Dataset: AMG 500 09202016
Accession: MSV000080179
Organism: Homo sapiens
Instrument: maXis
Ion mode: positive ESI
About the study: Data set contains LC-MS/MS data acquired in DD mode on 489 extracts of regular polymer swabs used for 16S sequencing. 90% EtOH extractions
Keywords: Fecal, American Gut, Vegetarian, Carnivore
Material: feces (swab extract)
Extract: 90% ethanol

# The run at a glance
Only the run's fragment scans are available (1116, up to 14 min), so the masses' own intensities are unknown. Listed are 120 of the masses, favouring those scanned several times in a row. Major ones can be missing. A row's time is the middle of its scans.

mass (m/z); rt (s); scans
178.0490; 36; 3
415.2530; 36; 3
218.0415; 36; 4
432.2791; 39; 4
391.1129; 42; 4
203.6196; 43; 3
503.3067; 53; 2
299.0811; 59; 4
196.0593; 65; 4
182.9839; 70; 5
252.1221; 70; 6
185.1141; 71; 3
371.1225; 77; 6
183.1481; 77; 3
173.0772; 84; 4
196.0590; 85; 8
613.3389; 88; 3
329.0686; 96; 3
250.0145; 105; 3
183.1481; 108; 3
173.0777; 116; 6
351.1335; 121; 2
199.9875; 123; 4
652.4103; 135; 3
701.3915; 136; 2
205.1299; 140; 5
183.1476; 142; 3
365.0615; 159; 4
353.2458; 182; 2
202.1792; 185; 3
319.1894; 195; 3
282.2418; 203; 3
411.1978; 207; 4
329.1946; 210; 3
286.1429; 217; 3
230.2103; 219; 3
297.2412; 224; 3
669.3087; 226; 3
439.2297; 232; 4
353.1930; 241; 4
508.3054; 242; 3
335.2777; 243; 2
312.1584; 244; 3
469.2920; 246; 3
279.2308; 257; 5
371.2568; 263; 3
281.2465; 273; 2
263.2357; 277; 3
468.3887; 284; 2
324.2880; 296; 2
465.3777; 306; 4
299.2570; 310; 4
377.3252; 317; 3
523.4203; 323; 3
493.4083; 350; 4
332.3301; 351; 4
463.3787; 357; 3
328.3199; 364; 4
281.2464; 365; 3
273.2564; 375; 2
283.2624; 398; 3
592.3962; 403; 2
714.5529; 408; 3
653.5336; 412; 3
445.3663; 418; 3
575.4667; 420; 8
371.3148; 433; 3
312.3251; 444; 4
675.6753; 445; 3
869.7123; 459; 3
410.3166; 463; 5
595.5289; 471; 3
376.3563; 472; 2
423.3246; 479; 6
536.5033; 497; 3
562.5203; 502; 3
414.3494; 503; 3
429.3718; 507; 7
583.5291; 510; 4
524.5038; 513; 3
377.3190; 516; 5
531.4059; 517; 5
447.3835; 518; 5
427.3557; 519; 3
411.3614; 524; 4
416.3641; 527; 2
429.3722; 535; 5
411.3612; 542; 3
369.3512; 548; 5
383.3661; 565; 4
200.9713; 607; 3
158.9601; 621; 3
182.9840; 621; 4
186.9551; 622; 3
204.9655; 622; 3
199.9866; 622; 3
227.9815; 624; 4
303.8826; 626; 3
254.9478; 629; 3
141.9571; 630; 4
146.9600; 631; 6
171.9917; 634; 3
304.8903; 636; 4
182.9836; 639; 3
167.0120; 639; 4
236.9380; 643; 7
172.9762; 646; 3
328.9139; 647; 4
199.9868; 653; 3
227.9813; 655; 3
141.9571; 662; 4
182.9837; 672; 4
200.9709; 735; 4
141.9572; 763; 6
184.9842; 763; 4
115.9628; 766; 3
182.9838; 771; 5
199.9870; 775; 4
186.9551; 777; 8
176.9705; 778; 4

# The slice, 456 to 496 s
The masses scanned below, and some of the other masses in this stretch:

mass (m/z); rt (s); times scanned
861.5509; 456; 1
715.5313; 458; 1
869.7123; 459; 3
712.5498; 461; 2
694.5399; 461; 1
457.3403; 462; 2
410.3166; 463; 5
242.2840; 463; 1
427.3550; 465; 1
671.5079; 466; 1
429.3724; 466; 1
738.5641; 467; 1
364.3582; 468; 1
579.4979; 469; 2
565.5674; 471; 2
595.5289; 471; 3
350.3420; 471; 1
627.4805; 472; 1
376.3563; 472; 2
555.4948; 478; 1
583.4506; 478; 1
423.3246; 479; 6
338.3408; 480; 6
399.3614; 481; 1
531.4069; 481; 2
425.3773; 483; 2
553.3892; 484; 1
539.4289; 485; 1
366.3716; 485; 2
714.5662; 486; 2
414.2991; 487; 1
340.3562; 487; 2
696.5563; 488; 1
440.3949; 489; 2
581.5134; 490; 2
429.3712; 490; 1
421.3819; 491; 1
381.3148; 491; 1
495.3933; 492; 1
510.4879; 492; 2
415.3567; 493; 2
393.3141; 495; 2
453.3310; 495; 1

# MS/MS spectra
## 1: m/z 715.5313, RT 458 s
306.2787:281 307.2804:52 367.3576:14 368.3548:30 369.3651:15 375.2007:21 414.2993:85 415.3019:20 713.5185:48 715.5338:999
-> A weak lead: PE-Cer 35:0;O3, C37H77N2O7P, [M+Na]+. This ion alone may not settle the call. (p = 0.74).
Annotated peaks:
- 306.2787: C20H36NO+
- 715.5338: precursor

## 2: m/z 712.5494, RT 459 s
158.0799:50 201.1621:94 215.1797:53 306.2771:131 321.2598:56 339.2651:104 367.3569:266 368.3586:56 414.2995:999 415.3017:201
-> Tentatively CCCCCC=CCC=CCCCCCCCC(=O)OC1CCC2(C)C(CCC3C2CC(O)C2(C)C(C(C)CCC(=O)NCC(=O)O)CCC32)C1 or a related isomer (C44H73NO6, [M+H]+). (p = 0.51). Likely class: Steroids and steroid derivatives.
Annotated peaks:
- 158.0799: C7H12NO3+
- 201.1621: C15H21+
- 306.2771: C20H36NO+
- 321.2598: C17H37O5+
- 339.2651: C24H35O+
- 414.2995: C26H40NO3+
Possible structures for C44H73NO6 [M+H]+ (probability):
- CCCCCC=CCC=CCCCCCCCC(=O)OC1CCC2(C)C(CCC3C2CC(O)C2(C)C(C(C)CCC(=O)NCC(=O)O)CCC32)C1, p=28%
- CCCCCC=CCC=CCCCCCCCC(=O)OC1CCC2(C)C(C1)CC(O)C1C2CCC2(C)C(C(C)CCC(=O)NCC(=O)O)CCC12 (in silico), p=6%
- none of these, p=66%

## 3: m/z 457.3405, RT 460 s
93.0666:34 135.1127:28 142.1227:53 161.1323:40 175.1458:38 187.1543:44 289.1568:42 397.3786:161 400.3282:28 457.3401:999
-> Ion formula probably C24H51NaO4P+. This ion alone may not settle the call.

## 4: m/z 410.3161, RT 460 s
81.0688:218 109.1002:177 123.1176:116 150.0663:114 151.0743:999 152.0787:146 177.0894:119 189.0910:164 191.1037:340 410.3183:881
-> By mass alone: 109.1002 C8H13+, 81.0688 C6H9+. No formula scored well. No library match.

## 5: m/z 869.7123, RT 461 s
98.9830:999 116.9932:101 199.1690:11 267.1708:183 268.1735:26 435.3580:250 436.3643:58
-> Ion formula probably C48H103O8P2+. This ion alone may not settle the call. (p = 0.72).
Annotated peaks:
- 98.9830: H4O4P+

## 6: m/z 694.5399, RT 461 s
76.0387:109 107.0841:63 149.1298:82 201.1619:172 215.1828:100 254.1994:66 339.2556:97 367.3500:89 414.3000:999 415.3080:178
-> Appears at about the same time as scan 2, and the two masses fit one molecule, C44H73NO6, as [M+H]+ there and [M+H-H2O]+ here. The ion is then C44H72NO5+.
Annotated peaks:
- 76.0387: C2H6NO2+
- 107.0841: C8H11+
- 201.1619: C15H21+
- 414.3000: C26H40NO3+

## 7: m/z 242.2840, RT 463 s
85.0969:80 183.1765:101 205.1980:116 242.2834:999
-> The ion is C16H36N+.

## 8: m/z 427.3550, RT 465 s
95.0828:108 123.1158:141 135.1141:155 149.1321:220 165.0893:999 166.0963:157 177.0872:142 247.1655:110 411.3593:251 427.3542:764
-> The ion is C29H47O2+. (p = 0.90).
Annotated peaks:
- 123.1158: C9H15+
- 149.1321: C11H17+
- 165.0893: C10H13O2+
- 427.3542: precursor
Possible structures for C29H46O2 [M+H]+ (probability):
- CC(C)=CCCC(C)=CCCC(C)CCCC1(C)CCc2c(C)c(O)c(C)c(C)c2O1, p=18%
- CC(=O)OC1=CCC2(C)C(=C1)CCC1C2CCC2(C)C(C(C)CCCC(C)C)CCC12, p=8%
- CC(=O)OC1=CC2CCC3C(CCC4(C)C(C(C)CCCC(C)C)CCC34)C2(C)C=C1, p=6%
- none of these, p=68%

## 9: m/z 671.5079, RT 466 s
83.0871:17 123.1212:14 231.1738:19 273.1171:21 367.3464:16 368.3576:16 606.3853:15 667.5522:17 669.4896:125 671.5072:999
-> No formula scored well. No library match.

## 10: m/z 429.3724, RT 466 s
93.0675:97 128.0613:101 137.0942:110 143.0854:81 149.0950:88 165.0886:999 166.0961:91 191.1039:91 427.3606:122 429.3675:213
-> Ion formula probably C29H49O2+. A better scan would help confirm this. (p = 0.79).
Annotated peaks:
- 128.0613: C10H8+•
- 137.0942: C9H13O+
- 143.0854: C11H11+
- 149.0950: C10H13O+
- 165.0886: C10H13O2+
- 191.1039: C12H15O2+
- 429.3675: precursor

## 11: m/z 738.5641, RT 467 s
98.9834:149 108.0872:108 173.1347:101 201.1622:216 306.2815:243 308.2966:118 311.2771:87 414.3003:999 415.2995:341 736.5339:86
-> Ion formula probably C46H76NO6+.

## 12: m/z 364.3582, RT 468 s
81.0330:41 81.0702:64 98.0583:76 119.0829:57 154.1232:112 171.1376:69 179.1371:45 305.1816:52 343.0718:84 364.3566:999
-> By mass alone: 81.0702 C6H9+. No formula scored well. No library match.

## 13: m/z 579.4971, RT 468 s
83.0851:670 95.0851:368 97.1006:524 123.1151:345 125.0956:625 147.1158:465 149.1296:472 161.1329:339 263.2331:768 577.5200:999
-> Ion formula probably C36H67O5+. (p = 0.80).
Annotated peaks:
- 83.0851: C6H11+
- 95.0851: C7H11+
- 97.1006: C7H13+
- 123.1151: C9H15+
- 125.0956: C8H13O+
- 147.1158: C11H15+
- 263.2331: C18H31O+

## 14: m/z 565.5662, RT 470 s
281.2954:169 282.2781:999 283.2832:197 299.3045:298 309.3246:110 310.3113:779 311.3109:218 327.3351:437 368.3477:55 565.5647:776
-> [M+H]+ of C36H72N2O2; probably N-[2-(hexadecanoylamino)ethyl]octadecanamide, CCCCCCCCCCCCCCCCCC(=O)NCCNC(=O)CCCCCCCCCCCCCCC or a near isomer. (p = 0.71).
Annotated peaks:
- 282.2781: C18H36NO+
- 299.3045: C18H39N2O+
- 309.3246: C20H41N2+
- 327.3351: C20H43N2O+
- 368.3477: C23H46NO2+ (loss of C13H27N)
- 565.5647: precursor

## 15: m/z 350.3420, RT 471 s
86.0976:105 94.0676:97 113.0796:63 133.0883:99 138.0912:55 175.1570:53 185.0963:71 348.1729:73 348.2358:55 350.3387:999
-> Ion formula probably C23H44NO+. A better scan would help confirm this.

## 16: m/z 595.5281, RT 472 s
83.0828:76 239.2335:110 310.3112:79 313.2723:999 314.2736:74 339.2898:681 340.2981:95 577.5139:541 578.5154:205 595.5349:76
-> Neutral losses: H2O to 577.5139. No formula scored well. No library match.

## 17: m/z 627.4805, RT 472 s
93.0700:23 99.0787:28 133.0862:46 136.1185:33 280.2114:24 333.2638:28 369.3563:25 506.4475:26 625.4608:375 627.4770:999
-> By mass alone: 93.0700 C7H9+. No formula scored well. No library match.

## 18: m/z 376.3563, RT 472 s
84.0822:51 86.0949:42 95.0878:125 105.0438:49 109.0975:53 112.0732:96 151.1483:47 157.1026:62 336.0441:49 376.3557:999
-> Ion formula probably C25H46NO+.

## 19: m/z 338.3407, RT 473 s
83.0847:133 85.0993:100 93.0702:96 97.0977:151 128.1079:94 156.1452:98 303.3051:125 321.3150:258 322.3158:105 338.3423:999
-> By mass alone: 93.0702 C7H9+, 83.0847 C6H11+. No formula scored well. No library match.

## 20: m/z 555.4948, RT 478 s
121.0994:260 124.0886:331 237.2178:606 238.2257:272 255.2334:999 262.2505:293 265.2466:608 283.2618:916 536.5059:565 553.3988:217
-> Ion formula probably C34H67O5+.

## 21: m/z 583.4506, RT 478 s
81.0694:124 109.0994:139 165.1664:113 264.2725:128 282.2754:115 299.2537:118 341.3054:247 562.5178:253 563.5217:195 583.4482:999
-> By mass alone: 81.0694 C6H9+. No formula scored well. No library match.

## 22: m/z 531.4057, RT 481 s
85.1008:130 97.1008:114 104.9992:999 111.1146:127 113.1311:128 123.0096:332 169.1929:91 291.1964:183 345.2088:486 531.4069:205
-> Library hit: OC(CCCCC)CCCCCCOC(=O)CCSCCC(=O)OCCCCCCCCCCCC; C30H58O5S; [M+H]+. Chain, branch and double-bond positions are not determined. Compound class: Organic acids and derivatives / Carboxylic acids and derivatives.
Annotated peaks:
- 85.1008: C6H13+
- 97.1008: C7H13+
- 104.9992: C3H5O2S+
- 113.1311: C8H17+
- 123.0096: C3H7O3S+
- 169.1929: C12H25+
- 291.1964: C15H31O3S+
- 345.2088: C18H33O4S+ (loss of C12H26O)
- 531.4069: precursor

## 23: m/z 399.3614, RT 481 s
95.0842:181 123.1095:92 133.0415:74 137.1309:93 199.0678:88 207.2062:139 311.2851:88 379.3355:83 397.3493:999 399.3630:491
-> Ion formula probably C28H47O+.

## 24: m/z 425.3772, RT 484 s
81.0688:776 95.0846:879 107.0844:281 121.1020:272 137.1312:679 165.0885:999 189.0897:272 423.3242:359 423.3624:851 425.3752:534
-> Ion formula probably C30H49O+.

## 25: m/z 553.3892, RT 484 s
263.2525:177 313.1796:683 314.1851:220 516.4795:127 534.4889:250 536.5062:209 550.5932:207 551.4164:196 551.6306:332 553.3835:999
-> Appears at about the same time as scan 22, and the two masses fit one molecule, C30H58O5S, as [M+H]+ there and [M+Na]+ here. So this ion is probably C30H58NaO5S+.

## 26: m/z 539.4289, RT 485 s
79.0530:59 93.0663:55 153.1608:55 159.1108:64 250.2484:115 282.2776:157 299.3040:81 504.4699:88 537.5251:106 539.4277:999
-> Ion formula probably C32H59O6+. This spectrum alone may not be enough to confirm it.

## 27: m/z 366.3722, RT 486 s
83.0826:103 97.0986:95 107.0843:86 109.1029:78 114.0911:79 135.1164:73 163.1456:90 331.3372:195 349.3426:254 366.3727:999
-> Probably FA 24:1 amide, C24H47NO, as [M+H]+.

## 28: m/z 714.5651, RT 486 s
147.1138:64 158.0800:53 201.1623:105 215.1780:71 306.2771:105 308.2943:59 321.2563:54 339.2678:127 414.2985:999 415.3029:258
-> Ion C44H76NO6+, likely [M+H]+ of C44H75NO6; structure open. (p = 0.93). Likely class: Steroids and steroid derivatives.
Annotated peaks:
- 158.0800: C7H12NO3+
- 201.1623: C15H21+
- 215.1780: C16H23+
- 306.2771: C20H36NO+
- 308.2943: C20H38NO+
- 321.2563: C24H33+
- 339.2678: C24H35O+
- 414.2985: C26H40NO3+
Possible structures for C44H75NO6 [M+H]+ (probability):
- CCCCCCCCC=CCCCCCCCC(=O)OC1CCC2(C)C(CCC3C2CC(O)C2(C)C(C(C)CCC(=O)NCC(=O)O)CCC32)C1 (in silico), p=10%
- CCCCCCCCC=CCCCCCCCC(=O)OC1CC2C(CCC3CC(O)CCC32C)C2CCC(C(C)CCC(=O)NCC(=O)O)C12C (in silico), p=3%
- none of these, p=87%

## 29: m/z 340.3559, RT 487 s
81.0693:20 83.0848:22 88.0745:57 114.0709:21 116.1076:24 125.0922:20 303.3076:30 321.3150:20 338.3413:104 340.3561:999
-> Ion formula probably C22H46NO+.

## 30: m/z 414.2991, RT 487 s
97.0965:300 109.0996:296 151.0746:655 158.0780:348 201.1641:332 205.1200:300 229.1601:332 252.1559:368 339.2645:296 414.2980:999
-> Ion formula probably C26H40NO3+. May be an in-source fragment.

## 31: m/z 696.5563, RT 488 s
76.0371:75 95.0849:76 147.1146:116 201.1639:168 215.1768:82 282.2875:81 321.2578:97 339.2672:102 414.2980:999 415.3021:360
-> Elutes with scan 28, and together they fit one molecule, C44H75NO6, as [M+H]+ there and [M+H-H2O]+ here. The ion is then C44H74NO5+.
Annotated peaks:
- 95.0849: C7H11+
- 147.1146: C11H15+
- 215.1768: C16H23+
- 339.2672: C24H35O+
- 414.2980: C26H40NO3+

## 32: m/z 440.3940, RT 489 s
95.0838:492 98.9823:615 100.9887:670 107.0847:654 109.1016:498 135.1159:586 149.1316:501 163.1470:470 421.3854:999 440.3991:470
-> By mass alone: 163.1470 C12H19+, 149.1316 C11H17+, 135.1159 C10H15+, 107.0847 C8H11+. No formula scored well. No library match.

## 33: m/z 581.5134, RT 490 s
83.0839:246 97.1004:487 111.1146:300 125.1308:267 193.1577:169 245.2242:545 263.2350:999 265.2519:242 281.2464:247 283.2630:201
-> Ion formula probably C36H69O5+. (p = 0.72).
Annotated peaks:
- 83.0839: C6H11+
- 97.1004: C7H13+
- 125.1308: C9H17+
- 193.1577: C13H21O+
- 245.2242: C18H29+
- 263.2350: C18H31O+
- 265.2519: C18H33O+
- 281.2464: C18H33O2+
- 283.2630: C18H35O2+
Possible structures for C36H68O5 [M+H]+ (probability):
- 12-(12-hydroxyoctadecanoyloxy)octadec-9-enoic acid, CCCCCCC(O)CCCCCCCCCCC(=O)OC(CC=CCCCCCCCC(=O)O)CCCCCC, p=16%
- [(Z,12R)-12-hydroxyoctadec-9-enoyl] 12-hydroxyoctadecanoate, CCCCCCC(O)CC=CCCCCCCCC(=O)OC(=O)CCCCCCCCCCC(O)CCCCCC, p=7%
- none of these, p=77%

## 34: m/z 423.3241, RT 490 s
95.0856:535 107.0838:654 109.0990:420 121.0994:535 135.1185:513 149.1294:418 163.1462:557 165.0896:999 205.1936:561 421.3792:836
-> Ion formula probably C29H43O2+. (p = 0.55).
Annotated peaks:
- 95.0856: C7H11+
- 107.0838: C8H11+
- 121.0994: C9H13+
- 163.1462: C12H19+
- 165.0896: C10H13O2+
- 205.1936: C15H25+

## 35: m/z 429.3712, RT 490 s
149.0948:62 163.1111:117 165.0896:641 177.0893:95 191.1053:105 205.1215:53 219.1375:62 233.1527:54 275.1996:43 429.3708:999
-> The ion is C29H49O2+. (p = 0.99). Likely class: Prenol lipids.
Annotated peaks:
- 149.0948: C10H13O+
- 163.1111: C11H15O+
- 165.0896: C10H13O2+
- 177.0893: C11H13O2+
- 191.1053: C12H15O2+
- 205.1215: C13H17O2+
- 219.1375: C14H19O2+
- 233.1527: C15H21O2+ (loss of C14H28)
- 275.1996: C18H27O2+ (loss of C11H22)
- 429.3708: precursor

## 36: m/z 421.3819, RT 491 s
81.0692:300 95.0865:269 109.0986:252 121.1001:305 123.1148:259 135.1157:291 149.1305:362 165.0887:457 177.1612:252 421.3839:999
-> By mass alone: 135.1157 C10H15+, 121.1001 C9H13+, 81.0692 C6H9+. No formula scored well. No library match.

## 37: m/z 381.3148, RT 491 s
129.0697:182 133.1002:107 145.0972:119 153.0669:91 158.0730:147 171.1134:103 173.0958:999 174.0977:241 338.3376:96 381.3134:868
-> Formula candidates: C27H41O+, score 0.66. Under C27H41O+: fragments: 173.0958 C12H13O+, 133.1002 C10H13+, 129.0697 C10H9+. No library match.

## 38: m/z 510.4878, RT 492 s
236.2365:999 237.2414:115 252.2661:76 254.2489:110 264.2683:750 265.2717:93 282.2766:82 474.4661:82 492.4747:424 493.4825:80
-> Lipid: Cer 32:1;O2 (C32H63NO3, [M+H]+).
Annotated peaks:
- 236.2365: C16H30N+
- 252.2661: C17H34N+
- 264.2683: C18H34N+
- 282.2766: C18H36NO+
- 474.4661: C32H60NO+ (loss of 2 H2O)
- 492.4747: C32H62NO2+ (loss of H2O)

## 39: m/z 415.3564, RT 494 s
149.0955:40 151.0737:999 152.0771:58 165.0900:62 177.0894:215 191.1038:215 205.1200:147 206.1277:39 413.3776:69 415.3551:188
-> Ion formula probably C28H47O2+. (p = 0.87). Likely class: Prenol lipids.
Annotated peaks:
- 151.0737: C9H11O2+
- 165.0900: C10H13O2+
- 177.0894: C11H13O2+
- 205.1200: C13H17O2+
- 415.3551: precursor
Possible structures for C28H46O2 [M+H]+ (probability):
- CC(C)=CCCC(C)CCCC(C)CCCC1(C)CCc2cc(O)c(C)c(C)c2O1, p=22%
- CC(C)=CCCC(C)CCCC(C)CCCC1(C)CCc2c(C)c(O)cc(C)c2O1, p=13%
- none of these, p=65%

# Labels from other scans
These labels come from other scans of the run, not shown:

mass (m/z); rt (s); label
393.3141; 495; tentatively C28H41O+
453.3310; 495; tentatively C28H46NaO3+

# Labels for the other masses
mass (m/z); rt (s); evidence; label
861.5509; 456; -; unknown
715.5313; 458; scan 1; tentatively PE-Cer 35:0;O3, C37H77N2O7P [M+Na]+
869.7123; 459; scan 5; tentatively C48H103O8P2+
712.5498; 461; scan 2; tentatively CCCCCC=CCC=CCCCCCCCC(=O)OC1CCC2(C)C(CCC3C2CC(O)C2(C)C(C(C)CCC(=O)NCC(=O)O)CCC32)C1 or an isomer, C44H73NO6 [M+H]+
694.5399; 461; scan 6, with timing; probably [M+H-H2O]+ of the molecule that gives 712.5498 (C44H73NO6)
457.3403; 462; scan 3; tentatively C24H51NaO4P+
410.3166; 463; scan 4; unknown
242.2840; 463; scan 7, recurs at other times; probably C16H36N+ (perhaps background, or a peak's tail)
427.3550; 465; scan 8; C29H47O2+
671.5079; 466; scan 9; unknown
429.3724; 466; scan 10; tentatively C29H49O2+
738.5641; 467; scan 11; tentatively C46H76NO6+
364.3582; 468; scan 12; unknown
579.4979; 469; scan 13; tentatively C36H67O5+
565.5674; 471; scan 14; likely N-[2-(hexadecanoylamino)ethyl]octadecanamide or an isomer, C36H72N2O2 [M+H]+, usually a lab contaminant
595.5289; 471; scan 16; unknown
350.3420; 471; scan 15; tentatively C23H44NO+
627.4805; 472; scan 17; unknown
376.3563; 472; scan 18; tentatively C25H46NO+
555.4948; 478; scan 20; tentatively C34H67O5+
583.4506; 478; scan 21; unknown
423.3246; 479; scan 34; tentatively C29H43O2+
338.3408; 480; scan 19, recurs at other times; unknown (perhaps background, or a peak's tail)
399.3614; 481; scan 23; tentatively C28H47O+
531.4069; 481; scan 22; putatively CCCCCCCCCCCCOC(=O)CCSCCC(=O)OCCCCCCC(O)CCCCC or an isomer, C30H58O5S [M+H]+, usually a lab contaminant
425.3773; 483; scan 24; tentatively C30H49O+
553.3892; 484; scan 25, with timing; probably [M+Na]+ of the molecule that gives 531.4069 (putatively CCCCCCCCCCCCOC(=O)CCSCCC(=O)OCCCCCCC(O)CCCCC or an isomer), usually a lab contaminant
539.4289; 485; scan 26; tentatively C32H59O6+
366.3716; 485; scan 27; likely FA 24:1 amide, C24H47NO [M+H]+
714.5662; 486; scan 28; probably C44H75NO6 [M+H]+
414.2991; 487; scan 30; tentatively C26H40NO3+
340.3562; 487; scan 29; tentatively C22H46NO+
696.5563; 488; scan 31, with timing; probably [M+H-H2O]+ of the molecule that gives 714.5662 (C44H75NO6)
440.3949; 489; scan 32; unknown
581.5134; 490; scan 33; tentatively C36H69O5+
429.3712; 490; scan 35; C29H49O2+
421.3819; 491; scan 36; unknown
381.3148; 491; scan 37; unknown
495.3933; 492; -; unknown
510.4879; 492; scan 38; Cer 32:1;O2, C32H63NO3 [M+H]+
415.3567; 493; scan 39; tentatively C28H47O2+

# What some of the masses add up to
- At 461 s, 2 masses probably come from one molecule, tentatively CCCCCC=CCC=CCCCCCCCC(=O)OC1CCC2(C)C(CCC3C2CC(O)C2(C)C(C(C)CCC(=O)NCC(=O)O)CCC32)C1 or an isomer (C44H73NO6): 712.5498 [M+H]+ and 694.5399 [M+H-H2O]+.
- At 481 s, 2 masses probably come from one molecule, putatively CCCCCCCCCCCCOC(=O)CCSCCC(=O)OCCCCCCC(O)CCCCC or an isomer (C30H58O5S), usually a lab contaminant: 531.4069 [M+H]+ and 553.3892 [M+Na]+.
- At 486 s, 2 masses probably come from one molecule, C44H75NO6: 714.5662 [M+H]+ and 696.5563 [M+H-H2O]+.